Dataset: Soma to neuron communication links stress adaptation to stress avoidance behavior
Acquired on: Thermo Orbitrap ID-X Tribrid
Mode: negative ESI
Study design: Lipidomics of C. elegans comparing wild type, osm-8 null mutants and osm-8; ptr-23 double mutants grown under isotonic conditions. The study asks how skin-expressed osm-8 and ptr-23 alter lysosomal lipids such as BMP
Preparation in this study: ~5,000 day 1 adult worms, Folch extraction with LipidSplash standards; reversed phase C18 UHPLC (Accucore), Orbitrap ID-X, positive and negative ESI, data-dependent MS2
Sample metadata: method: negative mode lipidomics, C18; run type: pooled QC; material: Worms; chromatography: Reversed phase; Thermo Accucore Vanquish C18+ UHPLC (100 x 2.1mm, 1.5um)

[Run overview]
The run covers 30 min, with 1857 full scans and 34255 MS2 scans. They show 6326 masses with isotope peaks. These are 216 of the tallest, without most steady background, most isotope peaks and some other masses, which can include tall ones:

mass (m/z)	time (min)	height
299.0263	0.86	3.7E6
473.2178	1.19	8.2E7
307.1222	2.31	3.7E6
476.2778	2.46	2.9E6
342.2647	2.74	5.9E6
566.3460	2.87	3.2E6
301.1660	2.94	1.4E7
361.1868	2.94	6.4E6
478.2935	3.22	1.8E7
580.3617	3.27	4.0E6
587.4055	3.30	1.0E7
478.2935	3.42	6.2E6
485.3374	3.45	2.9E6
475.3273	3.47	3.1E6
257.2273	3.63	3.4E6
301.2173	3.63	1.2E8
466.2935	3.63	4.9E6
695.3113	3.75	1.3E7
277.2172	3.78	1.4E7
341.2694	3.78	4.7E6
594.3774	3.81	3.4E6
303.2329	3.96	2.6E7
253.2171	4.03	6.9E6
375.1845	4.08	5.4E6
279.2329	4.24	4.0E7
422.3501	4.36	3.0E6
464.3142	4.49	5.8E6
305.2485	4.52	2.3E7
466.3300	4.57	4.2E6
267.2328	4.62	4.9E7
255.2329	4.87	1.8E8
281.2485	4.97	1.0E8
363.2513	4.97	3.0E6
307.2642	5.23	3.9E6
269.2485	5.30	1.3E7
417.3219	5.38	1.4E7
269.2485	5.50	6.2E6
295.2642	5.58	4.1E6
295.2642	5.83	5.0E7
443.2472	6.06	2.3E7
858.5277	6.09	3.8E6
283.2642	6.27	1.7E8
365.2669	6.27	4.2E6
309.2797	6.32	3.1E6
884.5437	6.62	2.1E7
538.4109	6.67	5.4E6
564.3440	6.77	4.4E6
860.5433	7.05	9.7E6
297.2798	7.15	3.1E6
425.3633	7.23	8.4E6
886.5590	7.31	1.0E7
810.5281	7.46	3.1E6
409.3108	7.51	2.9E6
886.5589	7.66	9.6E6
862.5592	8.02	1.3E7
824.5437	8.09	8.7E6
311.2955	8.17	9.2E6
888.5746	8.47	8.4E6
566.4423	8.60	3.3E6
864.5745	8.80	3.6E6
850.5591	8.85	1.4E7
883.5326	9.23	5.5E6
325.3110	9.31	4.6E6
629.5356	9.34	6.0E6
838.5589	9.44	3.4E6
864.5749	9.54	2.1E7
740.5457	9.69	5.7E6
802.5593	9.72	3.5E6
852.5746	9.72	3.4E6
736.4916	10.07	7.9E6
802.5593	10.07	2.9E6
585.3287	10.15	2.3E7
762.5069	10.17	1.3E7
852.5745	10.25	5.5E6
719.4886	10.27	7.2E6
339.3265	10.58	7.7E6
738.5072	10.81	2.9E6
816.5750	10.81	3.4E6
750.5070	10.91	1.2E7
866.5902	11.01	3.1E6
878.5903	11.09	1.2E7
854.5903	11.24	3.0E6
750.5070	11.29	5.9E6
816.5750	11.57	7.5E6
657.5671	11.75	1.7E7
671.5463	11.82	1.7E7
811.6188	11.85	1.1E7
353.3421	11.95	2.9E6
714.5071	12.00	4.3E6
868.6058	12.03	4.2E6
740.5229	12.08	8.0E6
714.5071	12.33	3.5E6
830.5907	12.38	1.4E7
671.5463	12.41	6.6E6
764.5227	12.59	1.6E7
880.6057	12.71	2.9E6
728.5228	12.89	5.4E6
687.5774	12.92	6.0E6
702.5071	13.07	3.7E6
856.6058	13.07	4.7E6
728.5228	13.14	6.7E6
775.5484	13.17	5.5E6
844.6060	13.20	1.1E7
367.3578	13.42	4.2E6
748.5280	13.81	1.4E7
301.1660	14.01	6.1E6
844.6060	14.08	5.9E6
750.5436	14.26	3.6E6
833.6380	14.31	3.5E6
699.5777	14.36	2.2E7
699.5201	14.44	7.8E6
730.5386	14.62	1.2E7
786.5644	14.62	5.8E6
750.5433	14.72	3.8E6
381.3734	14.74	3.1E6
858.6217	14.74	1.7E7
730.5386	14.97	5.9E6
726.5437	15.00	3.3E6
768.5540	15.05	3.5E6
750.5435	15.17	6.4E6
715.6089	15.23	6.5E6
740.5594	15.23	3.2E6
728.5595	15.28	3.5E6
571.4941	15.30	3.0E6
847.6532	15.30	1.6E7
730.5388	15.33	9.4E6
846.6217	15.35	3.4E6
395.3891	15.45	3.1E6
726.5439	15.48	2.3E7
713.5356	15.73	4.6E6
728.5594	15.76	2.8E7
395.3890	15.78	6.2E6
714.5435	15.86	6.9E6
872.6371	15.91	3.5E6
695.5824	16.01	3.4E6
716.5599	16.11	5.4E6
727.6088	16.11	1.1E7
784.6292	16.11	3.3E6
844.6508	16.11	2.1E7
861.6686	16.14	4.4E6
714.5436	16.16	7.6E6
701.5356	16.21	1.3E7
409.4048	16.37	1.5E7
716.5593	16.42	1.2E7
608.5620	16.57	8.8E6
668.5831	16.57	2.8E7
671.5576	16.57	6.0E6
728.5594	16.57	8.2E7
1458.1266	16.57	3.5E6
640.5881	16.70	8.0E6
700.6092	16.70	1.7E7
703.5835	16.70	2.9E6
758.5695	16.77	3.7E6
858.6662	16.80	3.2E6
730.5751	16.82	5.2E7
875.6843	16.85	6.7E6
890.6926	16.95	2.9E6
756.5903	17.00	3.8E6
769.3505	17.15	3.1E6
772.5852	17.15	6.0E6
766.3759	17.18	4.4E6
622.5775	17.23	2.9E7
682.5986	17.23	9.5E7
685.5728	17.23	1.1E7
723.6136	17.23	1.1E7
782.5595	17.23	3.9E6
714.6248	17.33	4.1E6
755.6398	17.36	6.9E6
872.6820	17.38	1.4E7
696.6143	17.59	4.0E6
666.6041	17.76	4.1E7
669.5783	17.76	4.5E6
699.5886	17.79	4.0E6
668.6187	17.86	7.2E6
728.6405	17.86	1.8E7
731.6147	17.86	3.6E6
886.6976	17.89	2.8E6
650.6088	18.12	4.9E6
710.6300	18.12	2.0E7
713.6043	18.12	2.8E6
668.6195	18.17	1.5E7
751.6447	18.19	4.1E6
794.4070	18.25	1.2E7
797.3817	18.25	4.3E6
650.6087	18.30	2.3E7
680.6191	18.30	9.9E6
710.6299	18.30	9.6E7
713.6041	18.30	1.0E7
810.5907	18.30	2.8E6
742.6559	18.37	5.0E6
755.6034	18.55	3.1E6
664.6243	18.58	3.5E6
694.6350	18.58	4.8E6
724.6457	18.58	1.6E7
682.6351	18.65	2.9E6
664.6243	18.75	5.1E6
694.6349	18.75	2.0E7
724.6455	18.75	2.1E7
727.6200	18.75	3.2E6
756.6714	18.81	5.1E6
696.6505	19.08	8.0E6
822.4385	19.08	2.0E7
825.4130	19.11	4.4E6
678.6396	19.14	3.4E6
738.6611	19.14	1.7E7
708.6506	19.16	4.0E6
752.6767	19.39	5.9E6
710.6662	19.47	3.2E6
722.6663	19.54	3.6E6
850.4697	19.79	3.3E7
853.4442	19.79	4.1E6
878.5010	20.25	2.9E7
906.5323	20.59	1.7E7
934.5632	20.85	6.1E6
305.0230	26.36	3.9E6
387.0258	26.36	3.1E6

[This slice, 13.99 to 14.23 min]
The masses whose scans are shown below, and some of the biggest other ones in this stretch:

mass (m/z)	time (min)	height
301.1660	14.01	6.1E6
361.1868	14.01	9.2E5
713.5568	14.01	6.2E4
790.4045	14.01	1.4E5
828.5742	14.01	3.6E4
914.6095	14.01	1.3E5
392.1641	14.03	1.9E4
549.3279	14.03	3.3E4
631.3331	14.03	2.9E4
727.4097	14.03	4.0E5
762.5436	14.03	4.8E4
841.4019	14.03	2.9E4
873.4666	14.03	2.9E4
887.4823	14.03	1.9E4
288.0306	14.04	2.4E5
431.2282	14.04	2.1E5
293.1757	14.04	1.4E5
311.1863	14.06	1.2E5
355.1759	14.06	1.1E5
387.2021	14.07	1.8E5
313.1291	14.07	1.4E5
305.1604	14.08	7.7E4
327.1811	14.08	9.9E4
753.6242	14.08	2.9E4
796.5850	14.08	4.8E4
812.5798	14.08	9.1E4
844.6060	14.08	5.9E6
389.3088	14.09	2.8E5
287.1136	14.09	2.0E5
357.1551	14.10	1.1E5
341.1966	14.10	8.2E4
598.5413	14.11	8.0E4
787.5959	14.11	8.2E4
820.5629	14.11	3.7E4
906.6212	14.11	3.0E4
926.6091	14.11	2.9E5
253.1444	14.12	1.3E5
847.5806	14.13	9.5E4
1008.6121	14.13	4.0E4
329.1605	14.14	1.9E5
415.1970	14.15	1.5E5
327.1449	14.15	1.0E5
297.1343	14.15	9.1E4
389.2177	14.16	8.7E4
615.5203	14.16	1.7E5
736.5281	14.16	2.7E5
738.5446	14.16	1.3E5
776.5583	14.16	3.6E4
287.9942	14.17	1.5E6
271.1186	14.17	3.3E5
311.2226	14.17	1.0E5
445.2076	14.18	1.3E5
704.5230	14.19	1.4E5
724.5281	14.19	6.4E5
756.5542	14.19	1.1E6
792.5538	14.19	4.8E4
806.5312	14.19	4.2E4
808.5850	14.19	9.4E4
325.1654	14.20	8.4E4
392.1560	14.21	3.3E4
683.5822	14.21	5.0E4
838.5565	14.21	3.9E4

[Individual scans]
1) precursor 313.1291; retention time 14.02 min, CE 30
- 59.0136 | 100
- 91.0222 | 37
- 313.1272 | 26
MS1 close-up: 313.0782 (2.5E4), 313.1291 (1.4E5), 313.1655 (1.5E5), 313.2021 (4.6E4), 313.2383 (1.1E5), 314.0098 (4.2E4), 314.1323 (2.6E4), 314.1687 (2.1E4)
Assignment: Tentative composition C15H21O7-. This scan alone may not settle the call. The spectrum may be mixed.
Fragment ions:
- m/z 59.0136 C2H3O2-
- m/z 313.1272 precursor

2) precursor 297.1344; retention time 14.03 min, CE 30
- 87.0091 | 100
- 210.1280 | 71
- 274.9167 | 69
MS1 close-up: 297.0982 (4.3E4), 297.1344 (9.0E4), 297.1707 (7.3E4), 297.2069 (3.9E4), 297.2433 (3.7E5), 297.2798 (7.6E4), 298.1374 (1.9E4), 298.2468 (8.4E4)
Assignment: Tentative composition C15H21O6-. This scan alone may not settle the call. The spectrum may be mixed.

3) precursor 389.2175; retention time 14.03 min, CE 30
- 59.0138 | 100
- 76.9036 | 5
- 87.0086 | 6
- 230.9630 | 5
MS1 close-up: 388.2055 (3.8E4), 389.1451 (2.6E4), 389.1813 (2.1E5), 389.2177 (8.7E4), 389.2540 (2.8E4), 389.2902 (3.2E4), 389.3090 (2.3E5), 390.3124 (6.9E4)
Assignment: Tentative composition C19H33O8-. The spectrum may be mixed.
Fragment ions:
- m/z 59.0138 C2H3O2-
- m/z 87.0086 C3H3O3-

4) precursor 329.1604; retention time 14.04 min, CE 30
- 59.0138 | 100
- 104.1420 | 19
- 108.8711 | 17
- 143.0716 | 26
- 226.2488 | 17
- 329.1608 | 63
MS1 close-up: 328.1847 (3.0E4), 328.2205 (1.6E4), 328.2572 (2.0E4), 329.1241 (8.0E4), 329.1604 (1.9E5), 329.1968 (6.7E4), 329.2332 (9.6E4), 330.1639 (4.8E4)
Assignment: Tentative composition C16H25O7-. The spectrum may be mixed.
Fragment ions:
- m/z 59.0138 C2H3O2-
- m/z 143.0716 C7H11O3-
- m/z 329.1608 precursor

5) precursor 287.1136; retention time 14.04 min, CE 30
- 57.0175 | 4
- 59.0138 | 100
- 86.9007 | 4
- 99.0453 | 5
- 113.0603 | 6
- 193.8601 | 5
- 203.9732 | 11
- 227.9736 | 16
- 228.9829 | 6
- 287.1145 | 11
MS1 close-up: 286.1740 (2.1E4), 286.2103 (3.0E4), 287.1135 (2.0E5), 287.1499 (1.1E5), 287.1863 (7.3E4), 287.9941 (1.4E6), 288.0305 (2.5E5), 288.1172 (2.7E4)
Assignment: Tentative composition C13H19O7-. The spectrum may be mixed.
Fragment ions:
- m/z 59.0138 C2H3O2-
- m/z 99.0453 C5H7O2-
- m/z 113.0603 C6H9O2-
- m/z 287.1145 precursor

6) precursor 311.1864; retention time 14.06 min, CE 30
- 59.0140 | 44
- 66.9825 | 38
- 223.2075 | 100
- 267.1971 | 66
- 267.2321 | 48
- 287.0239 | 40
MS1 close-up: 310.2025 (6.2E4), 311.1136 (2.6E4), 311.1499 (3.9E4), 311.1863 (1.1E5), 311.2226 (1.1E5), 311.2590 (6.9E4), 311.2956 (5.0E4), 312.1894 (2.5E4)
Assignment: Tentative composition C17H27O5-. This scan alone may not settle the call. The spectrum may be mixed.
Ranked candidates for C17H28O5 [M-H]-:
- COC(C)(C)CCCC(C)CC=C(C(=O)O)C(C)=CC(=O)O (29%)
- other (71%)
Fragment ions:
- m/z 59.0140 C2H3O2-
- m/z 223.2075 C15H27O- (loss of C2O4)
- m/z 267.1971 C16H27O3- (loss of CO2)

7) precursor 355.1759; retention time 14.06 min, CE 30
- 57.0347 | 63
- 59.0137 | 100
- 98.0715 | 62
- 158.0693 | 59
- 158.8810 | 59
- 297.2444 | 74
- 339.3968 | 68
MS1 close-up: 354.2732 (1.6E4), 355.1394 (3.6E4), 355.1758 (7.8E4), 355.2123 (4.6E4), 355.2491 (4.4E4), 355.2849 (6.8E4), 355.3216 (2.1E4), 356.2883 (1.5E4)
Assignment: Tentative composition C18H27O7-. The spectrum may be mixed.

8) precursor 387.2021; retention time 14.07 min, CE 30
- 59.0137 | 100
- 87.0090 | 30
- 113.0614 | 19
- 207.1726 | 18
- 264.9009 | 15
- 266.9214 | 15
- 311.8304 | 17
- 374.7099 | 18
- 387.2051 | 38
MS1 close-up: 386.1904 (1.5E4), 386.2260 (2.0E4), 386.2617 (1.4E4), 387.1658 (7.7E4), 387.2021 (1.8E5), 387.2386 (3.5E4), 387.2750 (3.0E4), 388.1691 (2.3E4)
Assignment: Tentative composition C19H31O8-.
Fragment ions:
- m/z 59.0137 C2H3O2-
- m/z 87.0090 C3H3O3-
- m/z 113.0614 C6H9O2-
- m/z 387.2051 precursor

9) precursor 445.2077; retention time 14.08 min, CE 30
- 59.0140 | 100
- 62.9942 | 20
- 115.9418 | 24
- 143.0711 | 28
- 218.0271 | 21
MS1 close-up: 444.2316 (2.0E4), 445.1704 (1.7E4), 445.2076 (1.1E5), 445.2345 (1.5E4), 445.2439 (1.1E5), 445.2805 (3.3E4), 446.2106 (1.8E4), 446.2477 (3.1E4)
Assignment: Tentative composition C21H33O10-. This scan alone may not settle the call. The spectrum may be mixed.
Fragment ions:
- m/z 59.0140 C2H3O2-
- m/z 143.0711 C7H11O3-

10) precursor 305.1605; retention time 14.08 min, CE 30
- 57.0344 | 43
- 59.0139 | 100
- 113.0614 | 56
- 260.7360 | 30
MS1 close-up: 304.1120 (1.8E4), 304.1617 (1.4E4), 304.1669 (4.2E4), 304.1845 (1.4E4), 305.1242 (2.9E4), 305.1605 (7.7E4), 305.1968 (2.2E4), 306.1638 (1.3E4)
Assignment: Tentative composition C14H25O7-.
Fragment ions:
- m/z 57.0344 C3H5O-
- m/z 59.0139 C2H3O2-
- m/z 113.0614 C6H9O2-

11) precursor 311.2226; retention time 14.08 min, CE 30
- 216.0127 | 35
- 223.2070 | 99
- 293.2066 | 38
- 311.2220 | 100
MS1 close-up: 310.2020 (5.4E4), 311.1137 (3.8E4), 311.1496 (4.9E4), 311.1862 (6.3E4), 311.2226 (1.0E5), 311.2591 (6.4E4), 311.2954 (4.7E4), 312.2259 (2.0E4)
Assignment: C18H31O4-; most likely C18H32O4 as [M-H]-. No structure assigned. The spectrum may be mixed.
Fragment ions:
- m/z 223.2070 C15H27O- (loss of C3H4O3)
- m/z 311.2220 precursor

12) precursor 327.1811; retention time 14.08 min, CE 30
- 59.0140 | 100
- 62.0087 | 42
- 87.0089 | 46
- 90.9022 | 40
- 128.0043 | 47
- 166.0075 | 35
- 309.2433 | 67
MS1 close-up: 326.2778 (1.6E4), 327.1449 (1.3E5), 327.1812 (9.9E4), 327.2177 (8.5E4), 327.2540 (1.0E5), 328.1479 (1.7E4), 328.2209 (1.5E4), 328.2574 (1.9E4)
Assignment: The ion is C17H27O6-. This scan alone may not settle the call. The spectrum may be mixed.

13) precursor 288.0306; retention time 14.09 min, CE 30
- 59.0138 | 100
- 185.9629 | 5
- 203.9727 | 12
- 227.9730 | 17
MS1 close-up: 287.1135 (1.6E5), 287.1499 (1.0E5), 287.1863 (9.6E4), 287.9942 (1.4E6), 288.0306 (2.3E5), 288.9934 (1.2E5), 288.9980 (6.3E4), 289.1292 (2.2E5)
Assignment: Tentative formulas, best first: C11H12Cl2N3O2-, score 0.16. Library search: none. The spectrum may be mixed.

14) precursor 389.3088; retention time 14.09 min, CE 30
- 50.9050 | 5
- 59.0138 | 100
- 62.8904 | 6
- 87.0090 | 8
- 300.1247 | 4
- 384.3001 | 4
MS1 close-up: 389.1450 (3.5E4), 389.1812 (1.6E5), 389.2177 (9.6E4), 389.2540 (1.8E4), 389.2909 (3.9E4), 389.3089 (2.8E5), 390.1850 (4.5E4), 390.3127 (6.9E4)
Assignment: Tentative formulas, best first: C22H45O3S-, score 0.50. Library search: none. The spectrum may be mixed.

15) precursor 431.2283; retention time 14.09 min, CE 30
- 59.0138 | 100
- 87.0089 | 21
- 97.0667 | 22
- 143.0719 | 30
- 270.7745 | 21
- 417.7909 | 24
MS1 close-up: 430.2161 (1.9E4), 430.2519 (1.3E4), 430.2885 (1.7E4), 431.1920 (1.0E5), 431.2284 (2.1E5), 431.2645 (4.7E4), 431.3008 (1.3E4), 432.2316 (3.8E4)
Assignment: Tentative composition C21H35O9-.
Fragment ions:
- m/z 59.0138 C2H3O2-
- m/z 87.0089 C3H3O3-
- m/z 97.0667 C6H9O-
- m/z 143.0719 C7H11O3-

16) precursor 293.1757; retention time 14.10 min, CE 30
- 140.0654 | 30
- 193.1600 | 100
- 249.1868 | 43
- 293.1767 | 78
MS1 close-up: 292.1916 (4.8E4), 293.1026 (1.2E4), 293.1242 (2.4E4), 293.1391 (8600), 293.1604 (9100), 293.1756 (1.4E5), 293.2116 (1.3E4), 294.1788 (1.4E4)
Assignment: C17H25O4-; most likely C17H26O4 as [M-H]-. No structure assigned.
Fragment ions:
- m/z 193.1600 C13H21O-
- m/z 249.1868 C16H25O2- (loss of CO2)
- m/z 293.1767 precursor

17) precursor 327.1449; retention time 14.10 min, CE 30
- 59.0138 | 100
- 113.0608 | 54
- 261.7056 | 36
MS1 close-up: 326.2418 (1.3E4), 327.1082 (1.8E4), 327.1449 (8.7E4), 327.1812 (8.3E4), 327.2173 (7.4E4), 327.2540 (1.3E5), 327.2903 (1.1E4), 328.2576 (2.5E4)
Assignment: The ion is C16H23O7-. This scan alone may not settle the call. The spectrum may be mixed.
Fragment ions:
- m/z 59.0138 C2H3O2-
- m/z 113.0608 C6H9O2-

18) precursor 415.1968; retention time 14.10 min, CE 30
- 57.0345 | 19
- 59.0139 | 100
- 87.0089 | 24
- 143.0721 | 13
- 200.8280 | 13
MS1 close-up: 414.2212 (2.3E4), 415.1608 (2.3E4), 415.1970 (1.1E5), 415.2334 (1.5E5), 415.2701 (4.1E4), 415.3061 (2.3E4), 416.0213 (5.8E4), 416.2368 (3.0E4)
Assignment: Tentative composition C20H31O9-. The spectrum may be mixed.
Fragment ions:
- m/z 57.0345 C3H5O-
- m/z 59.0139 C2H3O2-
- m/z 87.0089 C3H3O3-
- m/z 143.0721 C7H11O3-

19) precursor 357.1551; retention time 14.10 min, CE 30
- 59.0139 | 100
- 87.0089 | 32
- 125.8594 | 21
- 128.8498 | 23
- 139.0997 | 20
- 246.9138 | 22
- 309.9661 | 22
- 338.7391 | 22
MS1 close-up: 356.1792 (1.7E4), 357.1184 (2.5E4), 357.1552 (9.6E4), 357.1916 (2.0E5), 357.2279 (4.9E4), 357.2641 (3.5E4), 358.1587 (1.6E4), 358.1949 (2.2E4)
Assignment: The ion is C17H25O8-. This scan alone may not settle the call. The spectrum may be mixed.
Fragment ions:
- m/z 59.0139 C2H3O2-
- m/z 87.0089 C3H3O3-

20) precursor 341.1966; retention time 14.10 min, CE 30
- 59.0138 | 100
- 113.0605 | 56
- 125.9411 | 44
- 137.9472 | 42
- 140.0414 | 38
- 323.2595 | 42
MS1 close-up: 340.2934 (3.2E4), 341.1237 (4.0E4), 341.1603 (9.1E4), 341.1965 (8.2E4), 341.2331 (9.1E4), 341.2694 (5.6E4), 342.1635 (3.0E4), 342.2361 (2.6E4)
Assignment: Tentative composition C18H29O6-. The spectrum may be mixed.

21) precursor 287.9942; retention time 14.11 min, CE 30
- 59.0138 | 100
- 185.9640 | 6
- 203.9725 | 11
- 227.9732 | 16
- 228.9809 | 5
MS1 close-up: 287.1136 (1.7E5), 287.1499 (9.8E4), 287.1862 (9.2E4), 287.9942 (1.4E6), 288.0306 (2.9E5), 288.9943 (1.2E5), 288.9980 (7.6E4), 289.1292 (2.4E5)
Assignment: Precursor loses C2H4O2 to 227.9732. Tentative formulas, best first: C8H8N3O5P2-, score 0.48. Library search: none.

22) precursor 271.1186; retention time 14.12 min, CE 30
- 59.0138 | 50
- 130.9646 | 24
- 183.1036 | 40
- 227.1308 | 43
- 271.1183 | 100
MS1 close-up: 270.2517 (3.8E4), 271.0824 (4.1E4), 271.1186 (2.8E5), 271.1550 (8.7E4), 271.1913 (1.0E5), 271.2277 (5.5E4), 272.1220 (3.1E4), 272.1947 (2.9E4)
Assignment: Tentative composition C13H19O6-. This scan alone may not settle the call. The spectrum may be mixed.
Fragment ions:
- m/z 59.0138 C2H3O2-
- m/z 183.1036 C10H15O3- (loss of C3H4O3)
- m/z 271.1183 precursor

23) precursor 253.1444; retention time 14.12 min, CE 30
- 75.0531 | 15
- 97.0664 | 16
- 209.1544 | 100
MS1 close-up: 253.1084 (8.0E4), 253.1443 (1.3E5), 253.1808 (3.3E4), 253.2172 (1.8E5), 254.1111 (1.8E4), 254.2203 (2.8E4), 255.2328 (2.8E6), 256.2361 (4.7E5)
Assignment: C14H21O4-; most likely C14H22O4 as [M-H]-. No structure assigned. The spectrum may be mixed.
Ranked candidates for C14H22O4 [M-H]-:
- C=C1C(=O)OC(CCCCCCCC)C1C(=O)O (26%)
- 4-methyl-2-octyl-5-oxo-2H-furan-3-carboxylic acid, CCCCCCCCC1OC(=O)C(C)=C1C(=O)O (4%)
- other (70%)
Fragment ions:
- m/z 97.0664 C6H9O-
- m/z 209.1544 C13H21O2- (loss of CO2)

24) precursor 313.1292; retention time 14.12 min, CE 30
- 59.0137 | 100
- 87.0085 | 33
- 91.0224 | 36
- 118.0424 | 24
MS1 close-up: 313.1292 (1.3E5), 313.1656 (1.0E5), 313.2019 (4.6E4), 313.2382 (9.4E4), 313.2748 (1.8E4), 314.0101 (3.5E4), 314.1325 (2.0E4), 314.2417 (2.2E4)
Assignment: Tentative composition C15H21O7-. This scan alone may not settle the call. The spectrum may be mixed.
Fragment ions:
- m/z 59.0137 C2H3O2-
- m/z 87.0085 C3H3O3-
- m/z 118.0424 C8H6O-•

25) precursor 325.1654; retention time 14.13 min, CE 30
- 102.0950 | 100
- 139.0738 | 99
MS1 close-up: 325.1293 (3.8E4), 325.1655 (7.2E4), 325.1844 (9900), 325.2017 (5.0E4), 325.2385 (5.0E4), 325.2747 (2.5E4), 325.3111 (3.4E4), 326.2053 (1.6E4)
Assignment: Tentative composition C17H25O6-. This scan alone may not settle the call. The spectrum may be mixed.

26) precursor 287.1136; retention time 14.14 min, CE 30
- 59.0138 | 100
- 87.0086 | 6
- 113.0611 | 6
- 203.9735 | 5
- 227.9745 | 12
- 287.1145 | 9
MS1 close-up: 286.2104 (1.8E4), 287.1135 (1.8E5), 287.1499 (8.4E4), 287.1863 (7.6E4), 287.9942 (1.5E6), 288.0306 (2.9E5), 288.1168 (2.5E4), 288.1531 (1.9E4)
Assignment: Tentative composition C13H19O7-. The spectrum may be mixed.
Fragment ions:
- m/z 59.0138 C2H3O2-
- m/z 87.0086 C3H3O3-
- m/z 113.0611 C6H9O2-
- m/z 287.1145 precursor

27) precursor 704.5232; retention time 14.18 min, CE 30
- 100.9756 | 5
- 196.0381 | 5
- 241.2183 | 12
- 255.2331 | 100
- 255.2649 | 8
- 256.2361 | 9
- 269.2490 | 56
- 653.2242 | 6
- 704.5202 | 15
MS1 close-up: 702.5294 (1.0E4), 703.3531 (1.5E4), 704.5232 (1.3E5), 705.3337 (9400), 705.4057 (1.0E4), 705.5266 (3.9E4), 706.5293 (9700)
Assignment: Lipid: PE 16:0_17:0 (C38H76NO8P, [M-H]-).
Fragment ions:
- m/z 196.0381 C5H11NO5P-
- m/z 255.2331 C16H31O2-
- m/z 269.2490 C17H33O2-
- m/z 704.5202 precursor

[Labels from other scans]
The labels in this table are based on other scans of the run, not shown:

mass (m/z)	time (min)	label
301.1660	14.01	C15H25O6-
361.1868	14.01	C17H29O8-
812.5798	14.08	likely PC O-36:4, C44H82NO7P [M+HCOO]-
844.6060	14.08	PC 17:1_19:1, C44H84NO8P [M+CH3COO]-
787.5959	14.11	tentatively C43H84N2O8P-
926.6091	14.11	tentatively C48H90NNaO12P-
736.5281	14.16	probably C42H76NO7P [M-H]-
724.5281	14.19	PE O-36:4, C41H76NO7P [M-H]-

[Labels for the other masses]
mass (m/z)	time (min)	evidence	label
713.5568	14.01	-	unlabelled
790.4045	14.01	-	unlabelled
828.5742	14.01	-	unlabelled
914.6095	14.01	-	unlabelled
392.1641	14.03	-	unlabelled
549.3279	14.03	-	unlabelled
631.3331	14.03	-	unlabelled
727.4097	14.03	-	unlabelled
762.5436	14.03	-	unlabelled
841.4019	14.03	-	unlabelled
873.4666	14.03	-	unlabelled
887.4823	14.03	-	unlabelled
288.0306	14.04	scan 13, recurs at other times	unlabelled (perhaps background, or a peak's tail)
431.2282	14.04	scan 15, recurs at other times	tentatively C21H35O9- (perhaps background, or a peak's tail)
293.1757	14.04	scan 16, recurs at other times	probably C17H26O4 [M-H]- (perhaps background, or a peak's tail)
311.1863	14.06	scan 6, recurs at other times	tentatively C17H27O5- (the spectrum may be mixed) (perhaps background, or a peak's tail)
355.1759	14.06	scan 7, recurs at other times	tentatively C18H27O7- (the spectrum may be mixed) (perhaps background, or a peak's tail)
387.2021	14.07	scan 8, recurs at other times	tentatively C19H31O8- (perhaps background, or a peak's tail)
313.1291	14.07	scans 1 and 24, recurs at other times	tentatively C15H21O7- (the spectrum may be mixed) (perhaps background, or a peak's tail)
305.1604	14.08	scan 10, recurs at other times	tentatively C14H25O7- (perhaps background, or a peak's tail)
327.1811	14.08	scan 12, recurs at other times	probably C17H27O6- (the spectrum may be mixed) (perhaps background, or a peak's tail)
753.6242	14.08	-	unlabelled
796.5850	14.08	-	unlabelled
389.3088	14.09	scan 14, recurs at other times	unlabelled (perhaps background, or a peak's tail)
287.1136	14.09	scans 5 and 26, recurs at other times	tentatively C13H19O7- (the spectrum may be mixed) (perhaps background, or a peak's tail)
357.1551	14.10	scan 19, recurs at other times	probably C17H25O8- (the spectrum may be mixed) (perhaps background, or a peak's tail)
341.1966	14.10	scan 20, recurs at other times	tentatively C18H29O6- (the spectrum may be mixed) (perhaps background, or a peak's tail)
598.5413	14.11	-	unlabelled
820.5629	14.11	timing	probably [M+Cl]- of the molecule that gives 844.6060 (PC 17:1_19:1)
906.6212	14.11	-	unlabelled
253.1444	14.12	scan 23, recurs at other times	probably C14H22O4 [M-H]- (the spectrum may be mixed) (perhaps background, or a peak's tail)
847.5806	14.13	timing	probably [M+NO3]- of the molecule that gives 844.6060 (PC 17:1_19:1)
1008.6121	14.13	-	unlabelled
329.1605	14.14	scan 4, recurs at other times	tentatively C16H25O7- (the spectrum may be mixed) (perhaps background, or a peak's tail)
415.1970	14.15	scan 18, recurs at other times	tentatively C20H31O9- (the spectrum may be mixed) (perhaps background, or a peak's tail)
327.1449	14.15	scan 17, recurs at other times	probably C16H23O7- (the spectrum may be mixed) (perhaps background, or a peak's tail)
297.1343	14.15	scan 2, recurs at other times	tentatively C15H21O6- (the spectrum may be mixed) (perhaps background, or a peak's tail)
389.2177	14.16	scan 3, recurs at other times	tentatively C19H33O8- (the spectrum may be mixed) (perhaps background, or a peak's tail)
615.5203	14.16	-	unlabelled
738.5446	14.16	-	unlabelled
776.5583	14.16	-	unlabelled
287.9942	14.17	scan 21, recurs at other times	unlabelled (perhaps background, or a peak's tail)
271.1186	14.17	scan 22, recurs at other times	tentatively C13H19O6- (the spectrum may be mixed) (perhaps background, or a peak's tail)
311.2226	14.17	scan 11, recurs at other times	probably C18H32O4 [M-H]- (the spectrum may be mixed) (perhaps background, or a peak's tail)
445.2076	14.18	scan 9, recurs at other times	tentatively C21H33O10- (the spectrum may be mixed) (perhaps background, or a peak's tail)
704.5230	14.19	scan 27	PE 16:0_17:0, C38H76NO8P [M-H]-
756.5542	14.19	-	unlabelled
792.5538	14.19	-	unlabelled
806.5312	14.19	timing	probably [M-H+CH3COONa]- of the molecule that gives 724.5281 (PE O-36:4)
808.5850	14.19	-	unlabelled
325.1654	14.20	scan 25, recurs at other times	tentatively C17H25O6- (the spectrum may be mixed) (perhaps background, or a peak's tail)
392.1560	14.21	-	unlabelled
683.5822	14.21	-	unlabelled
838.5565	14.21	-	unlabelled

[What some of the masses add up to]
- At 14.08 min, 3 masses probably come from one molecule, PC 17:1_19:1 (C44H84NO8P): 844.6060 [M+CH3COO]-, 820.5629 [M+Cl]- and 847.5806 [M+NO3]-.
- At 14.19 min, 2 masses probably come from one molecule, PE O-36:4 (C41H76NO7P): 724.5281 [M-H]- and 806.5312 [M-H+CH3COONa]-.